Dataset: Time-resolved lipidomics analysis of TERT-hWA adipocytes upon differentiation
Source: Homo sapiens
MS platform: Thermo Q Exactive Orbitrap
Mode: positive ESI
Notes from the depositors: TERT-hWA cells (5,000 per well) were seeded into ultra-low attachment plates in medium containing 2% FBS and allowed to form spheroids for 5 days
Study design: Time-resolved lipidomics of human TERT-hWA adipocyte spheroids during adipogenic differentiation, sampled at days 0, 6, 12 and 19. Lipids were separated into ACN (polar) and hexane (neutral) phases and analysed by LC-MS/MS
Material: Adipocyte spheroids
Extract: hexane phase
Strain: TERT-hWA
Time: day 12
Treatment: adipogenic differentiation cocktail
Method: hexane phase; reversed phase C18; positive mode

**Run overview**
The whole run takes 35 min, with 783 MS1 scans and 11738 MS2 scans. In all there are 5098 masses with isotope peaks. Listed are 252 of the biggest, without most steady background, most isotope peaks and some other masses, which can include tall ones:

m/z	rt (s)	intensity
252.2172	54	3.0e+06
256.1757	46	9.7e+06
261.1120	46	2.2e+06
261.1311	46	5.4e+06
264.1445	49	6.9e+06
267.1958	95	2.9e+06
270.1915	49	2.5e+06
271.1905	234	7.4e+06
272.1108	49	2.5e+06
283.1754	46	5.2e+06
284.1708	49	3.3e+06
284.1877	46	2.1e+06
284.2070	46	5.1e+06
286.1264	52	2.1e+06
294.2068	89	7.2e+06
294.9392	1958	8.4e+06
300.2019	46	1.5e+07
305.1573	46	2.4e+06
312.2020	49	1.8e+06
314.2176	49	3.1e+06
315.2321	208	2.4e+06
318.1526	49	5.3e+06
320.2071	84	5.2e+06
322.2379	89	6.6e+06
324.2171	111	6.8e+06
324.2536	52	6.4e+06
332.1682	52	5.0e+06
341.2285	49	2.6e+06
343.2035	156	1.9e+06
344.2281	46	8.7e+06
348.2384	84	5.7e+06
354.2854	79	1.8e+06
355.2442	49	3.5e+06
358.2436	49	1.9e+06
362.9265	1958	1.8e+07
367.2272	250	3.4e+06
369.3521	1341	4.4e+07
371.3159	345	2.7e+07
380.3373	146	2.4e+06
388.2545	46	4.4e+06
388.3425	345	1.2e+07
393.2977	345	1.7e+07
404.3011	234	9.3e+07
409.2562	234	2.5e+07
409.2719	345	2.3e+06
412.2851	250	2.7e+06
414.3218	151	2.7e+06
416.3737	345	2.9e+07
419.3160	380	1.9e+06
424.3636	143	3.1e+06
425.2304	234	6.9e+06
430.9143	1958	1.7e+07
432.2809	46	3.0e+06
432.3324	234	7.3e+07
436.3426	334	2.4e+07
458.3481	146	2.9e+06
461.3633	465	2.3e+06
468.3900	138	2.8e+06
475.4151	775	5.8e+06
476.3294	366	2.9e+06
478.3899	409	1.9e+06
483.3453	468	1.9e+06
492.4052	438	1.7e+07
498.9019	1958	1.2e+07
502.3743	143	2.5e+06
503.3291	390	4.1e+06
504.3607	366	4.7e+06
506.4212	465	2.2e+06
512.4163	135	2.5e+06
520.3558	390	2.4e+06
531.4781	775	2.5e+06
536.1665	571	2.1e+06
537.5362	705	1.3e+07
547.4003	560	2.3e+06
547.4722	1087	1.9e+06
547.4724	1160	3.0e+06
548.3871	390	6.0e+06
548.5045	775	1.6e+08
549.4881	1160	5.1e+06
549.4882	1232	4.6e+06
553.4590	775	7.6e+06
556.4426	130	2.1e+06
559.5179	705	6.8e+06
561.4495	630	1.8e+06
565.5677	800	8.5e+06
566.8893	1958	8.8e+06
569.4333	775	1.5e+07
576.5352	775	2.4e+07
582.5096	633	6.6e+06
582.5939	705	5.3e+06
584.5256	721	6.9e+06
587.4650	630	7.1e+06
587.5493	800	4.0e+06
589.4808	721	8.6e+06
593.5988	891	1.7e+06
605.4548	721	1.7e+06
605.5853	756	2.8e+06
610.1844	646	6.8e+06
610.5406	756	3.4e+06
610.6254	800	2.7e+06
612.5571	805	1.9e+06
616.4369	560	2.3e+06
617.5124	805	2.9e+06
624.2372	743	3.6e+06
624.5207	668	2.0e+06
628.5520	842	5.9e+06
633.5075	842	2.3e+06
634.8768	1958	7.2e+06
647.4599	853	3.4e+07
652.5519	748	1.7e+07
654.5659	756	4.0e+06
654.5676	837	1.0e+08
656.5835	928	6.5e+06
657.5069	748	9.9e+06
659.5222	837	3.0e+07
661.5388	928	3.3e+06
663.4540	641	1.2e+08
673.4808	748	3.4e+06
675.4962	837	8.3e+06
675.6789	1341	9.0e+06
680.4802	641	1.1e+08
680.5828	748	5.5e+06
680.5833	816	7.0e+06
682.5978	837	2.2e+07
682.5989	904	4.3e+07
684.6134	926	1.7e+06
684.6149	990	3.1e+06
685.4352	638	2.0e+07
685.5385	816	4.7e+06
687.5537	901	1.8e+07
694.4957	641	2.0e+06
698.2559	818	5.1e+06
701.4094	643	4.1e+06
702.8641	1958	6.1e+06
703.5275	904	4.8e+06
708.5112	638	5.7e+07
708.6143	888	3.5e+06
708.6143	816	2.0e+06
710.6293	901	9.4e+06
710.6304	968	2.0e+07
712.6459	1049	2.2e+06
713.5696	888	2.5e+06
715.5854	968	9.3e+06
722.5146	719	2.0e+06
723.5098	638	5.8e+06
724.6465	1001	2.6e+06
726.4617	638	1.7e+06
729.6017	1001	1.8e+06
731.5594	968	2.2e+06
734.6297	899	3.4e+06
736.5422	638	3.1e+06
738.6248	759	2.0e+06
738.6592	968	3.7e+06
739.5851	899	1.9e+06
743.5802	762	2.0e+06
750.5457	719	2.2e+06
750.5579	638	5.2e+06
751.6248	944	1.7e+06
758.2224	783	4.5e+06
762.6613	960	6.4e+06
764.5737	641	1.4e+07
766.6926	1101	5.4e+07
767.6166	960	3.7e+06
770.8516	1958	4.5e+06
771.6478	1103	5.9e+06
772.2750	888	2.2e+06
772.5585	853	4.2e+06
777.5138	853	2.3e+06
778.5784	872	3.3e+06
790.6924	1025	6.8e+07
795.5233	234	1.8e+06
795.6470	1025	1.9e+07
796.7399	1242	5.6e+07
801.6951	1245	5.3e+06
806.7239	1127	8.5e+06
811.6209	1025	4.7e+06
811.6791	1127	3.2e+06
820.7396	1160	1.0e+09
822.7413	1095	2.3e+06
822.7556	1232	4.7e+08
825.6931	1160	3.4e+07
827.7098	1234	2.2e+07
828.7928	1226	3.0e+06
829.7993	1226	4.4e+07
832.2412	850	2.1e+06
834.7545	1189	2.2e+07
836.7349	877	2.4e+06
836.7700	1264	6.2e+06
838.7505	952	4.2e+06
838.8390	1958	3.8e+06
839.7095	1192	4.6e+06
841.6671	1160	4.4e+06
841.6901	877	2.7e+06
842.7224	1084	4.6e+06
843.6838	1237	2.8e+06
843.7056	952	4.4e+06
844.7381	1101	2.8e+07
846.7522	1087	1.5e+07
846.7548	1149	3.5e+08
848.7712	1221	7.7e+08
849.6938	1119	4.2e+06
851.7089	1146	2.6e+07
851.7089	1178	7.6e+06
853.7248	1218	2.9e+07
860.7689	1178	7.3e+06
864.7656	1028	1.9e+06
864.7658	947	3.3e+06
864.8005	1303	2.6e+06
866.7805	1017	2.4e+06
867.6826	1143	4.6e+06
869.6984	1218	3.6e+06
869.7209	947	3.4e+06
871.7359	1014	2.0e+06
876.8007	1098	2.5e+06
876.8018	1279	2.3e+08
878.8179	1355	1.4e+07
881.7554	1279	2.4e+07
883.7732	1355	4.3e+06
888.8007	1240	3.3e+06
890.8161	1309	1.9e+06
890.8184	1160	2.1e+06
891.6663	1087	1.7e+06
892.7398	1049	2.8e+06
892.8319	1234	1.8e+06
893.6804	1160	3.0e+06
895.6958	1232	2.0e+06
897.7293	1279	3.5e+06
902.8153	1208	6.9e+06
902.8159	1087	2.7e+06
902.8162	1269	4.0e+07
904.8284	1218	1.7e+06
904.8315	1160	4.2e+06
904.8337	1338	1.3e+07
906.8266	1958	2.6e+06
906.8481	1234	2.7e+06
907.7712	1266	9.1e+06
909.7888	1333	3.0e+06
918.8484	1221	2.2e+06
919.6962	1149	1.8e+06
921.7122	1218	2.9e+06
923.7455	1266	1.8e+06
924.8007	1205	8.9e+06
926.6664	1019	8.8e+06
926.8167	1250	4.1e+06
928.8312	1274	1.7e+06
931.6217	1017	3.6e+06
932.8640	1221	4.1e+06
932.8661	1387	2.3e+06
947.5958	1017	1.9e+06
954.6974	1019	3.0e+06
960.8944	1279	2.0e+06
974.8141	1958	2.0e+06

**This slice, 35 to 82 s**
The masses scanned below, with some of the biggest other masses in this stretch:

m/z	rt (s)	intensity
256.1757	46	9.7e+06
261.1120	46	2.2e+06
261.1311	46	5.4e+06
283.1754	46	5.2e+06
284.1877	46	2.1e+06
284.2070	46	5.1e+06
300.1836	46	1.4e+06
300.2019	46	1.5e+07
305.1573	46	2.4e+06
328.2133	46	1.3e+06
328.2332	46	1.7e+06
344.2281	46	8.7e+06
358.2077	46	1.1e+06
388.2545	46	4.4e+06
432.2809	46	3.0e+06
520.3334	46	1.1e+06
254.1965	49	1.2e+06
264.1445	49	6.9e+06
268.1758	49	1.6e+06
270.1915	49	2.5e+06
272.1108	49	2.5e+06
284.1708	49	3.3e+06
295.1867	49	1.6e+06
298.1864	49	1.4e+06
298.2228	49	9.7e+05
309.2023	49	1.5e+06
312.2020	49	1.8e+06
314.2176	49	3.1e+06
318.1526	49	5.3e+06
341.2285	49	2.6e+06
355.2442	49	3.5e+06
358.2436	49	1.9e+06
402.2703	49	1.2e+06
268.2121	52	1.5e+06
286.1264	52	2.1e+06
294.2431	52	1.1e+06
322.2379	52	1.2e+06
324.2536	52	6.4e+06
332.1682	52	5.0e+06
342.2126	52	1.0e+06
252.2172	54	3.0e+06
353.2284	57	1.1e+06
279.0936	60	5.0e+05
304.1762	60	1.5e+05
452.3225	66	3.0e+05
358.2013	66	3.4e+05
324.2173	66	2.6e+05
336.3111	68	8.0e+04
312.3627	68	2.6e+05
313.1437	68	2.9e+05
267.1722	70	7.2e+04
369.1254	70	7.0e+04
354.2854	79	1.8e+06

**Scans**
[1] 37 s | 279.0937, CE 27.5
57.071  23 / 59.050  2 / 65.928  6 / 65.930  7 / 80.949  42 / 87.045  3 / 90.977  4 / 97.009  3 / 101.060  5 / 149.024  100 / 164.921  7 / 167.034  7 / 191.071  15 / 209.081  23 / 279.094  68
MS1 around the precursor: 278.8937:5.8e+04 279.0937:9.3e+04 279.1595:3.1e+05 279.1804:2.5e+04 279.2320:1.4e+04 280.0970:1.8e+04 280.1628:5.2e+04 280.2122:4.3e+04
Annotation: Tentative composition C18H16OP+. Some main peaks are unassigned, so the spectrum may be mixed. The spectrum may be mixed.

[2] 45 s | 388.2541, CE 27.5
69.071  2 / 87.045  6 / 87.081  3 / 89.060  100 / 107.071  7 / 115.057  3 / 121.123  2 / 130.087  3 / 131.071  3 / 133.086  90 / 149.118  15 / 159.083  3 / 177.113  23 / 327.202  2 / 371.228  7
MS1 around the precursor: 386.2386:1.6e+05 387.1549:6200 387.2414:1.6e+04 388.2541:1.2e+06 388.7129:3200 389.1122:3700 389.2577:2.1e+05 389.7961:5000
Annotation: Likely Octaethylene glycol, OCCOCCOCCOCCOCCOCCOCCOCCO (C16H34O9, [M+NH4]+). (p = 0.89). Likely class: Organooxygen compounds.
Structure candidates for C16H34O9 [M+NH4]+, most likely first:
Octaethylene glycol, OCCOCCOCCOCCOCCOCCOCCOCCO, p=0.89
not listed, p=0.11
Peak assignments:
371.228 C16H35O9+ (NH3 lost)
177.113 C8H17O4+ (piece *CCOCCOCCOCCO)
149.118 C7H17O3+
133.086 C6H13O3+ (piece *CCOCCOCCO)
107.071 C4H11O3+ (piece *OCCOCCO)
89.060 C4H9O2+ (piece *CCOCCO)
87.045 C4H7O2+

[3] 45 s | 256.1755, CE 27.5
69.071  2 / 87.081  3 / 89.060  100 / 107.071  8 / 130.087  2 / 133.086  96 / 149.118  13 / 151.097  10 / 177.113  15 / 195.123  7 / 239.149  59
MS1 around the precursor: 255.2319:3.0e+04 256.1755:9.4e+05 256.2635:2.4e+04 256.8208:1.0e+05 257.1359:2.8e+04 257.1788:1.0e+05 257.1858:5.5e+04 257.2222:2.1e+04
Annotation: [M+NH4]+ of C10H22O6: pentaethylene glycol, OCCOCCOCCOCCOCCO. (p = 0.91). Likely class: Organooxygen compounds.
Structure candidates for C10H22O6 [M+NH4]+, most likely first:
pentaethylene glycol, OCCOCCOCCOCCOCCO, p=0.91
not listed, p=0.09
Peak assignments:
239.149 C10H23O6+ (NH3 lost)
195.123 C8H19O5+ (piece *OCCOCCOCCOCCO)
177.113 C8H17O4+ (piece *CCOCCOCCOCCO)
151.097 C6H15O4+ (piece *OCCOCCOCCO)
149.118 C7H17O3+
133.086 C6H13O3+ (piece *CCOCCOCCO)
107.071 C4H11O3+ (piece *OCCOCCO)
89.060 C4H9O2+ (piece *CCOCCO)

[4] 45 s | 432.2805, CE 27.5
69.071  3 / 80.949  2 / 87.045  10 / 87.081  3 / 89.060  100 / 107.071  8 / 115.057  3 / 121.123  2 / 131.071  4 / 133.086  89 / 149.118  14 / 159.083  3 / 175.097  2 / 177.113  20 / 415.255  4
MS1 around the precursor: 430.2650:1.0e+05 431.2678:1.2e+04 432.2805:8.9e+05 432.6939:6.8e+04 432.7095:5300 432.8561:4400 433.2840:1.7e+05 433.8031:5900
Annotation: Likely Nonaethylene glycol, OCCOCCOCCOCCOCCOCCOCCOCCOCCO (C18H38O10, [M+NH4]+). (p = 0.86). Likely class: Organooxygen compounds.
Structure candidates for C18H38O10 [M+NH4]+, most likely first:
Nonaethylene glycol, OCCOCCOCCOCCOCCOCCOCCOCCOCCO, p=0.86
not listed, p=0.14
Peak assignments:
177.113 C8H17O4+ (piece *CCOCCOCCOCCO)
149.118 C7H17O3+
133.086 C6H13O3+ (piece *CCOCCOCCO)
131.071 C6H11O3+
107.071 C4H11O3+ (piece *OCCOCCO)
89.060 C4H9O2+ (piece *CCOCCO)
87.045 C4H7O2+

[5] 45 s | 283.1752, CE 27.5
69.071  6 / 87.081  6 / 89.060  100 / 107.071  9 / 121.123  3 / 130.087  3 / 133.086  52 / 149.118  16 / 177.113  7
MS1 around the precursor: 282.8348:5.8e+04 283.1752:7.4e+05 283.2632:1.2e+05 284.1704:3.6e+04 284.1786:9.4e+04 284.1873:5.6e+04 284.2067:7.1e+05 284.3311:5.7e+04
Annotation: C12H26O7, seen as [M+H]+. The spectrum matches Hexaethylene glycol, C(COCCOCCOCCOCCO)OCCO (MSI level 2). Compound class: Organic oxygen compounds / Organooxygen compounds.
Peak assignments:
177.113 C8H17O4+ (piece *CCOCCOCCOCCO)
133.086 C6H13O3+ (piece *CCOCCOCCO)
89.060 C4H9O2+ (piece *CCOCCO)

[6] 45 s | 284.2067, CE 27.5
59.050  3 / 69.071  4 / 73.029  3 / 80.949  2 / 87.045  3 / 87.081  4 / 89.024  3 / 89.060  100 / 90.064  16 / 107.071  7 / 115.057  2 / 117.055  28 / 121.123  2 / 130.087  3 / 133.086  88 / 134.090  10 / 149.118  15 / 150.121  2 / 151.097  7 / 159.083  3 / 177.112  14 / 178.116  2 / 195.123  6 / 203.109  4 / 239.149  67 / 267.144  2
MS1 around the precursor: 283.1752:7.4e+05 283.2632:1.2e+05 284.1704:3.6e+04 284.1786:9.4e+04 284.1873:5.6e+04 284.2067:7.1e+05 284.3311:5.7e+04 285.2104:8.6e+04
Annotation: [M+NH4]+ of C12H26O6; best candidate, uncertain: 3,6,9,12,15-Pentaoxaheptadecan-1-ol, CCOCCOCCOCCOCCOCCO. (p = 0.53). Likely class: Organooxygen compounds.
Structure candidates for C12H26O6 [M+NH4]+, most likely first:
3,6,9,12,15-Pentaoxaheptadecan-1-ol, CCOCCOCCOCCOCCOCCO, p=0.53
not listed, p=0.47
Peak assignments:
239.149 C10H23O6+ (C2H7N lost)
195.123 C8H19O5+ (C4H11NO lost)
151.097 C6H15O4+
149.118 C7H17O3+
133.086 C6H13O3+
117.055 C5H9O3+
107.071 C4H11O3+
89.060 C4H9O2+
87.081 C5H11O+

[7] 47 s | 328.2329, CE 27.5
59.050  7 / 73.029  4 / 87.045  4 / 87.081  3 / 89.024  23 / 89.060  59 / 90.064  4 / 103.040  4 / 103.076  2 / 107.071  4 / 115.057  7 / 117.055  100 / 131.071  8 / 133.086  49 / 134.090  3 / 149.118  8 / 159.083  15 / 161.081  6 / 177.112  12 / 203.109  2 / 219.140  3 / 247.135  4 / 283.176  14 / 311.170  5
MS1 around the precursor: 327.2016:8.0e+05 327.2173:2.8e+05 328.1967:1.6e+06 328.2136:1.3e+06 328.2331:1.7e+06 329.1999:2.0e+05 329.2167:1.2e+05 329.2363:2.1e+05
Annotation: Tentative composition C14H34NO7+. (p = 0.59) The spectrum may be mixed.
Peak assignments:
283.176 C12H27O7+ (C2H7N lost)
177.112 C8H17O4+
161.081 C7H13O4+
149.118 C7H17O3+
133.086 C6H13O3+
131.071 C6H11O3+
117.055 C5H9O3+
107.071 C4H11O3+
89.060 C4H9O2+
89.024 C3H5O3+
87.045 C4H7O2+
73.029 C3H5O2+
59.050 C3H7O+

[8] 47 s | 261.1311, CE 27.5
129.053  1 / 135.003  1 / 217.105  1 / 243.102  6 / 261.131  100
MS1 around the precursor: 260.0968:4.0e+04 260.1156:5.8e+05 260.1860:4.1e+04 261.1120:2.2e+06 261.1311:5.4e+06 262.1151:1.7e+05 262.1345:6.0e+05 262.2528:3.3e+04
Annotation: Elutes with scan 3, and together they fit one molecule, C10H22O6, as [M+NH4]+ there and [M+Na]+ here. That would make the ion C10H22NaO6+.

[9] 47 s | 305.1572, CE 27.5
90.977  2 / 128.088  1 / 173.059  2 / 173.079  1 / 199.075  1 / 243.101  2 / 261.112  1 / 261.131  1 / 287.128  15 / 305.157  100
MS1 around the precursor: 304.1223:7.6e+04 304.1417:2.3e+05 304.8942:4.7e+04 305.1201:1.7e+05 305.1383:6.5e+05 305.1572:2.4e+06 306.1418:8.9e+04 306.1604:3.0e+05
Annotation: Elutes with scan 5, and together they fit one molecule, C12H26O7, as [M+H]+ there and [M+Na]+ here. That would make the ion C12H26NaO7+.

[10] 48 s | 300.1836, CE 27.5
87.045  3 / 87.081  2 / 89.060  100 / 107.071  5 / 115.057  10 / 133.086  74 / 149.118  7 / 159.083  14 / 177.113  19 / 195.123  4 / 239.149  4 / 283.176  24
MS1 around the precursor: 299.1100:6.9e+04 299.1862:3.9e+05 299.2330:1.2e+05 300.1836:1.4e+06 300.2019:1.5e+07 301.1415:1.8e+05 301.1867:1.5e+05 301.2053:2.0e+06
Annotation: Likely formula C12H24O7 ([M+NH4]+, ion C12H28NO7+). The selected precursor is its M+2 isotope peak. (p = 0.89) The spectrum may be mixed.

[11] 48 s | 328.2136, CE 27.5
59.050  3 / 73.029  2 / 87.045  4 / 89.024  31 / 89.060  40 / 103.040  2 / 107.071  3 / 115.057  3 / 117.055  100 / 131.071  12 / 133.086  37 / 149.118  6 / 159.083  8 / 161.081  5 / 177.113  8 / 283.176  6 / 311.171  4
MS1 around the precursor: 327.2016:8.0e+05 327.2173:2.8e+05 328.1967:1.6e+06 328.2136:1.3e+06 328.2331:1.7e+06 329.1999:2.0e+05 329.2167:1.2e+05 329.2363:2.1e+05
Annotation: By mass alone: 149.118 C7H17O3+, 133.086 C6H13O3+, 131.071 C6H11O3+, 117.055 C5H9O3+, 89.060 C4H9O2+, 89.024 C3H5O3+. Candidate ion formulas, none certain: C17H30NO5+, score 0.13. The spectrum may be mixed.

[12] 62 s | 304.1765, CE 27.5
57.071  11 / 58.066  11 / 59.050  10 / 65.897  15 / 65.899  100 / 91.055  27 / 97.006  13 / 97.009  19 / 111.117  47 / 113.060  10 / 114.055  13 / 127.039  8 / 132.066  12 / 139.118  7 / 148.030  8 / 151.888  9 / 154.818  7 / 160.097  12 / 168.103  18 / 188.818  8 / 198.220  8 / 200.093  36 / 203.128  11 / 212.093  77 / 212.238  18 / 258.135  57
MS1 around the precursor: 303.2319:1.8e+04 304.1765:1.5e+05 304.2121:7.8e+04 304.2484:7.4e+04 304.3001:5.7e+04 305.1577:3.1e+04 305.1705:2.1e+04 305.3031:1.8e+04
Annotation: Tentative composition C14H26NO6+. This spectrum alone may not be enough to confirm it. (p = 0.76) The spectrum may be mixed.
Peak assignments:
258.135 C12H20NO5+ (C2H6O lost)
200.093 C9H14NO4+
168.103 C9H14NO2+
160.097 C7H14NO3+
127.039 C6H7O3+
113.060 C6H9O2+
111.117 C8H15+
91.055 C7H7+
59.050 C3H7O+
57.071 C4H9+

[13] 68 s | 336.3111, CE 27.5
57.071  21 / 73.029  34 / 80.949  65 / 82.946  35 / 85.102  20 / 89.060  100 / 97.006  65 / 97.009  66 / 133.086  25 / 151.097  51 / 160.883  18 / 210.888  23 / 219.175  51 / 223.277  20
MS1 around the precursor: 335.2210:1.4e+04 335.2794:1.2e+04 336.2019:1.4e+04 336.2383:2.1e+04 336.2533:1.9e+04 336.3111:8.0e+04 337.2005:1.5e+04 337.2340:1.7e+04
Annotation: [M+NH4]+ of C18H38O4; probably Triethylene Glycol Monododecyl Ether, CCCCCCCCCCCCOCCOCCOCCO or a near isomer. Some main peaks are unassigned, so the spectrum may be mixed. The spectrum may be mixed.

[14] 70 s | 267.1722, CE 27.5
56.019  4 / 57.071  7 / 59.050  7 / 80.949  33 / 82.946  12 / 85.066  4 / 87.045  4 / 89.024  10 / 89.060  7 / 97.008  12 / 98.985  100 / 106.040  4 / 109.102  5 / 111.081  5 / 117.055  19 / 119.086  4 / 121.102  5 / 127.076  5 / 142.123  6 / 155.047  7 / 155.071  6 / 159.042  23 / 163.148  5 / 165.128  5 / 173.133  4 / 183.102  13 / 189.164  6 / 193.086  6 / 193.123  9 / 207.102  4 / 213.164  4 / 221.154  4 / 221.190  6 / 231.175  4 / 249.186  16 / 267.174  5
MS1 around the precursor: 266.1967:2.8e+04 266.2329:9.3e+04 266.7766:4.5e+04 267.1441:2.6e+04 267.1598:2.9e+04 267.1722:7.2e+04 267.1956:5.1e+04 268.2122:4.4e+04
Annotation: By mass alone: 163.148 C12H19+, 155.071 C8H11O3+, 142.123 C8H16NO+, 127.076 C7H11O2+, 117.055 C5H9O3+, 109.102 C8H13+, 89.060 C4H9O2+, 89.024 C3H5O3+, 59.050 C3H7O+, 57.071 C4H9+. The spectrum may be mixed.

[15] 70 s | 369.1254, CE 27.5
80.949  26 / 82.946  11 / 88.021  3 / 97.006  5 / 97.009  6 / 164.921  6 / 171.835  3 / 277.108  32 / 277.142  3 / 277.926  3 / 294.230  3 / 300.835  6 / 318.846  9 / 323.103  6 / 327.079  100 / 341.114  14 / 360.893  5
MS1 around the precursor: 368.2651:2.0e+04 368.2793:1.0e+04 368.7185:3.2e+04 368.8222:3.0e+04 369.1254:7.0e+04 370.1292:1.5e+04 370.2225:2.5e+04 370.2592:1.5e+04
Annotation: Tentatively 2-Isopropylphenyl diphenyl phosphate, CC(C)c1ccccc1OP(=O)(Oc1ccccc1)Oc1ccccc1 or a related isomer (C21H21O4P, [M+H]+). (p = 0.64) The spectrum may be mixed.
Structure candidates for C21H21O4P [M+H]+, most likely first:
2-Isopropylphenyl diphenyl phosphate, CC(C)c1ccccc1OP(=O)(Oc1ccccc1)Oc1ccccc1, p=0.46
diphenyl (4-propan-2-ylphenyl) phosphate, CC(C)c1ccc(OP(=O)(Oc2ccccc2)Oc2ccccc2)cc1, p=0.04
not listed, p=0.50
Peak assignments:
327.079 C18H16O4P+ (C3H6 lost)
97.006 CH6O3P+

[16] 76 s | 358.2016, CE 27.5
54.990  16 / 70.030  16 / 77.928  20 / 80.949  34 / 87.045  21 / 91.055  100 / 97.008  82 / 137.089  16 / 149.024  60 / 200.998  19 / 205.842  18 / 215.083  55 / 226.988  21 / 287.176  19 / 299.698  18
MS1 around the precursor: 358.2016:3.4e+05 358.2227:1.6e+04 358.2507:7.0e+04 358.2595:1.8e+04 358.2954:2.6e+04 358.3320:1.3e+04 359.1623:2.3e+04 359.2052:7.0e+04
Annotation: Tentative composition C21H28NO4+. Some main peaks are unassigned, so the spectrum may be mixed.

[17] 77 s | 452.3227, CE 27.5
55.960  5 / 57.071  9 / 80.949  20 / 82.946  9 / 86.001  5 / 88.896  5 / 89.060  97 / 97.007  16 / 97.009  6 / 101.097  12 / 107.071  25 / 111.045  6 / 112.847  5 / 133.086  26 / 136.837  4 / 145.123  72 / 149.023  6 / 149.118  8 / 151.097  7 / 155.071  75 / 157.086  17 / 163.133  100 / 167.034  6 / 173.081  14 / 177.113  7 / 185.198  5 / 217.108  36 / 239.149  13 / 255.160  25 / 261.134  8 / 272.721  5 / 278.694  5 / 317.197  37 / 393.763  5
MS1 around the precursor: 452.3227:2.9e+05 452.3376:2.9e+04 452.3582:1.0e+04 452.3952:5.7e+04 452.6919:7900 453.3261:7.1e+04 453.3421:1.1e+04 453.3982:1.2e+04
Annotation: Likely Bis[2-(2-butoxyethoxy)ethyl] hexandioate, CCCCOCCOCCOC(=O)CCCCC(=O)OCCOCCOCCCC (C22H42O8, [M+NH4]+). (p = 0.71).
Structure candidates for C22H42O8 [M+NH4]+, most likely first:
Bis[2-(2-butoxyethoxy)ethyl] hexandioate, CCCCOCCOCCOC(=O)CCCCC(=O)OCCOCCOCCCC, p=0.71
not listed, p=0.29
Peak assignments:
239.149 C10H23O6+
217.108 C10H17O5+
177.113 C8H17O4+
173.081 C8H13O4+
167.034 C8H7O4+
163.133 C8H19O3+ (piece *OCCOCCOCCCC)
157.086 C8H13O3+
155.071 C8H11O3+
151.097 C6H15O4+
149.118 C7H17O3+
149.023 C8H5O3+
145.123 C8H17O2+ (piece *CCOCCOCCCC)
133.086 C6H13O3+
111.045 C6H7O2+
107.071 C4H11O3+
101.097 C6H13O+ (piece *CCOCCCC)
89.060 C4H9O2+
57.071 C4H9+ (piece *CCCC)

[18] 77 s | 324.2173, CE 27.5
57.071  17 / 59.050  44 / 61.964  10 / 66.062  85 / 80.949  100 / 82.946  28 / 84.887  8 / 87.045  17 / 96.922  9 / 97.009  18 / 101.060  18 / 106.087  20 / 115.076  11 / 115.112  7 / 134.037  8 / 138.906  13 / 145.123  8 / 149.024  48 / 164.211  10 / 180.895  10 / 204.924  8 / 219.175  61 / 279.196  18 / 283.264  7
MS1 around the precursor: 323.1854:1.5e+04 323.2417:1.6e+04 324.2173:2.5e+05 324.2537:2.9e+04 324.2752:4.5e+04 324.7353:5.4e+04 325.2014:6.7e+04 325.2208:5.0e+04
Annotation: Likely formula C18H26O4 ([M+NH4]+, ion C18H30NO4+). Some main peaks are unassigned, so the spectrum may be mixed.

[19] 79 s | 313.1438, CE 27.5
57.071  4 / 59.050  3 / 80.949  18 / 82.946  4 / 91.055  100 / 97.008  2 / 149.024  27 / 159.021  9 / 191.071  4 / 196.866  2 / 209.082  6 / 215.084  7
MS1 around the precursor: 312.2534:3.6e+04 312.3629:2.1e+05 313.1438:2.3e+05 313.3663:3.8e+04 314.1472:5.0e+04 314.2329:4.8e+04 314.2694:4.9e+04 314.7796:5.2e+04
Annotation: [M+H]+ of C19H20O4; probably Benzyl butyl phthalate, CCCCOC(=O)c1ccccc1C(=O)OCc1ccccc1 or a near isomer. (p = 0.82). Likely class: Benzene and substituted derivatives.
Peak assignments:
209.082 C11H13O4+
191.071 C11H11O3+
149.024 C8H5O3+
91.055 C7H7+
57.071 C4H9+

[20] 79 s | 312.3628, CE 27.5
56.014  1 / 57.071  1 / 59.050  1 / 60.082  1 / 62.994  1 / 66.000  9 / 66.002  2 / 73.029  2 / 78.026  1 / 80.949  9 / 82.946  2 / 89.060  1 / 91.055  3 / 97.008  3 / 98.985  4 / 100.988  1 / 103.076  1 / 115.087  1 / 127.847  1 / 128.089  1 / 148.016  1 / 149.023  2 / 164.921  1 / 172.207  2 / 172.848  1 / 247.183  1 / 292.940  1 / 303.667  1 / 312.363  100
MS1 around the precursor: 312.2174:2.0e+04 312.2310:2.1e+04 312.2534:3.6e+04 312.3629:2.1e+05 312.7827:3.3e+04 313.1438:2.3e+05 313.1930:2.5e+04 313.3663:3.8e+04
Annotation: Tentative composition C21H46N+. This spectrum alone may not be enough to confirm it.

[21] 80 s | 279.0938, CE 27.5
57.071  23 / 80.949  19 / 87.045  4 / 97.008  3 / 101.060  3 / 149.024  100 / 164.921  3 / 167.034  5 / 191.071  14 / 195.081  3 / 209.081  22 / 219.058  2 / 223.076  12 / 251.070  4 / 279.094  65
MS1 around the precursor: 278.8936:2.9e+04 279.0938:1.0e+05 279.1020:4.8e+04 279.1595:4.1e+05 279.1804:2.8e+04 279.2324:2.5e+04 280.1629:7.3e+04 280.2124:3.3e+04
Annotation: Tentative composition C18H16OP+. Some main peaks are unassigned, so the spectrum may be mixed. The spectrum may be mixed.

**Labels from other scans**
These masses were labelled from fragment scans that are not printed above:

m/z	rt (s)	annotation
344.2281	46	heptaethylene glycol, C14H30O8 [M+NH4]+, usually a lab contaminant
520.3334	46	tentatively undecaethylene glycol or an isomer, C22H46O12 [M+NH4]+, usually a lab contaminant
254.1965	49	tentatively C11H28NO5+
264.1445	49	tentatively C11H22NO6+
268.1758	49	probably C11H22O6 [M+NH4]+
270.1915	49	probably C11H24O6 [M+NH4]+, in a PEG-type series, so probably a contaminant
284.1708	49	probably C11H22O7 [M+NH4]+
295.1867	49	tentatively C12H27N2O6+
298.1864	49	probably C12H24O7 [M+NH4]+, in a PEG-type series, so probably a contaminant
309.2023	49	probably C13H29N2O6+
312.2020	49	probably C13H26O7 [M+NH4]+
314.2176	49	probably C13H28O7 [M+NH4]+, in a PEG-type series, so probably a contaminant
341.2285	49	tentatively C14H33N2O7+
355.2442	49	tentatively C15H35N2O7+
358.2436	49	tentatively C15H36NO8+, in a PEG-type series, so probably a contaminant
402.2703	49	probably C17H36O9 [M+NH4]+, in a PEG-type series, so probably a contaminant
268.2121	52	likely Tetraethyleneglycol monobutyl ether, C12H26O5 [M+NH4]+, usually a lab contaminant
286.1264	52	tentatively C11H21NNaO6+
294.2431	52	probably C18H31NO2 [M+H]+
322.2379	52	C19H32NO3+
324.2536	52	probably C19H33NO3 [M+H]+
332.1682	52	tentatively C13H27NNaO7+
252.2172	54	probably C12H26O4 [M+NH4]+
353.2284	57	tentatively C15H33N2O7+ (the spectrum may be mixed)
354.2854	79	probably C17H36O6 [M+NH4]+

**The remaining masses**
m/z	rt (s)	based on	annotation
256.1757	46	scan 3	pentaethylene glycol, C10H22O6 [M+NH4]+, usually a lab contaminant
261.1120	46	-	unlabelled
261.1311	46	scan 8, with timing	probably [M+Na]+ of the molecule that gives 256.1757 (pentaethylene glycol), usually a lab contaminant
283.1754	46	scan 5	putatively Hexaethylene glycol, C12H26O7 [M+H]+, usually a lab contaminant
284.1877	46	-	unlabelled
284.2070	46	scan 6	tentatively 3,6,9,12,15-Pentaoxaheptadecan-1-ol, C12H26O6 [M+NH4]+, usually a lab contaminant
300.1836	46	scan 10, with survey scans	probably an isotope peak of 298.1864
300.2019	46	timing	probably [M+NH4]+ of the molecule that gives 283.1754 (putatively Hexaethylene glycol), usually a lab contaminant
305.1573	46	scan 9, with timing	probably [M+Na]+ of the molecule that gives 283.1754 (putatively Hexaethylene glycol), usually a lab contaminant
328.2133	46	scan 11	unlabelled
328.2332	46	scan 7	tentatively C14H34NO7+ (the spectrum may be mixed)
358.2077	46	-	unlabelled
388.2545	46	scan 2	likely Octaethylene glycol, C16H34O9 [M+NH4]+, usually a lab contaminant
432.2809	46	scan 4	likely Nonaethylene glycol, C18H38O10 [M+NH4]+, usually a lab contaminant
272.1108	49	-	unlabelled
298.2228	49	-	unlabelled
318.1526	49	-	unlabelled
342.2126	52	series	likely a PEG-type polymer or detergent, in a series with steps of C2H4O
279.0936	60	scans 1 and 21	tentatively C18H16OP+ (the spectrum may be mixed)
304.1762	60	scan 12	tentatively C14H26NO6+ (the spectrum may be mixed)
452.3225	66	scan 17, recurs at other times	likely Bis[2-(2-butoxyethoxy)ethyl] hexandioate, C22H42O8 [M+NH4]+, usually a lab contaminant (perhaps background, or a peak's tail)
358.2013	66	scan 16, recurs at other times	tentatively C21H28NO4+ (the spectrum may be mixed) (perhaps background, or a peak's tail)
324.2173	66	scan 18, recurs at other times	probably C18H26O4 [M+NH4]+ (the spectrum may be mixed) (perhaps background, or a peak's tail)
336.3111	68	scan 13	likely Triethylene Glycol Monododecyl Ether or an isomer, C18H38O4 [M+NH4]+ (the spectrum may be mixed), usually a lab contaminant
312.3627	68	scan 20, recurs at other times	tentatively C21H46N+ (perhaps background, or a peak's tail)
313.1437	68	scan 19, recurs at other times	likely Benzyl butyl phthalate or an isomer, C19H20O4 [M+H]+, usually a lab contaminant (perhaps background, or a peak's tail)
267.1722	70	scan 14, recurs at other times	unlabelled (perhaps background, or a peak's tail)
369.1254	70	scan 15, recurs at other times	tentatively 2-Isopropylphenyl diphenyl phosphate or an isomer, C21H21O4P [M+H]+ (the spectrum may be mixed), usually a lab contaminant (perhaps background, or a peak's tail)

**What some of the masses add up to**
- At 46 s, 2 masses probably come from one molecule, pentaethylene glycol (C10H22O6), usually a lab contaminant: 256.1757 [M+NH4]+ and 261.1311 [M+Na]+.
- At 46 s, 3 masses probably come from one molecule, putatively Hexaethylene glycol (C12H26O7), usually a lab contaminant: 283.1754 [M+H]+, 305.1573 [M+Na]+ and 300.2019 [M+NH4]+.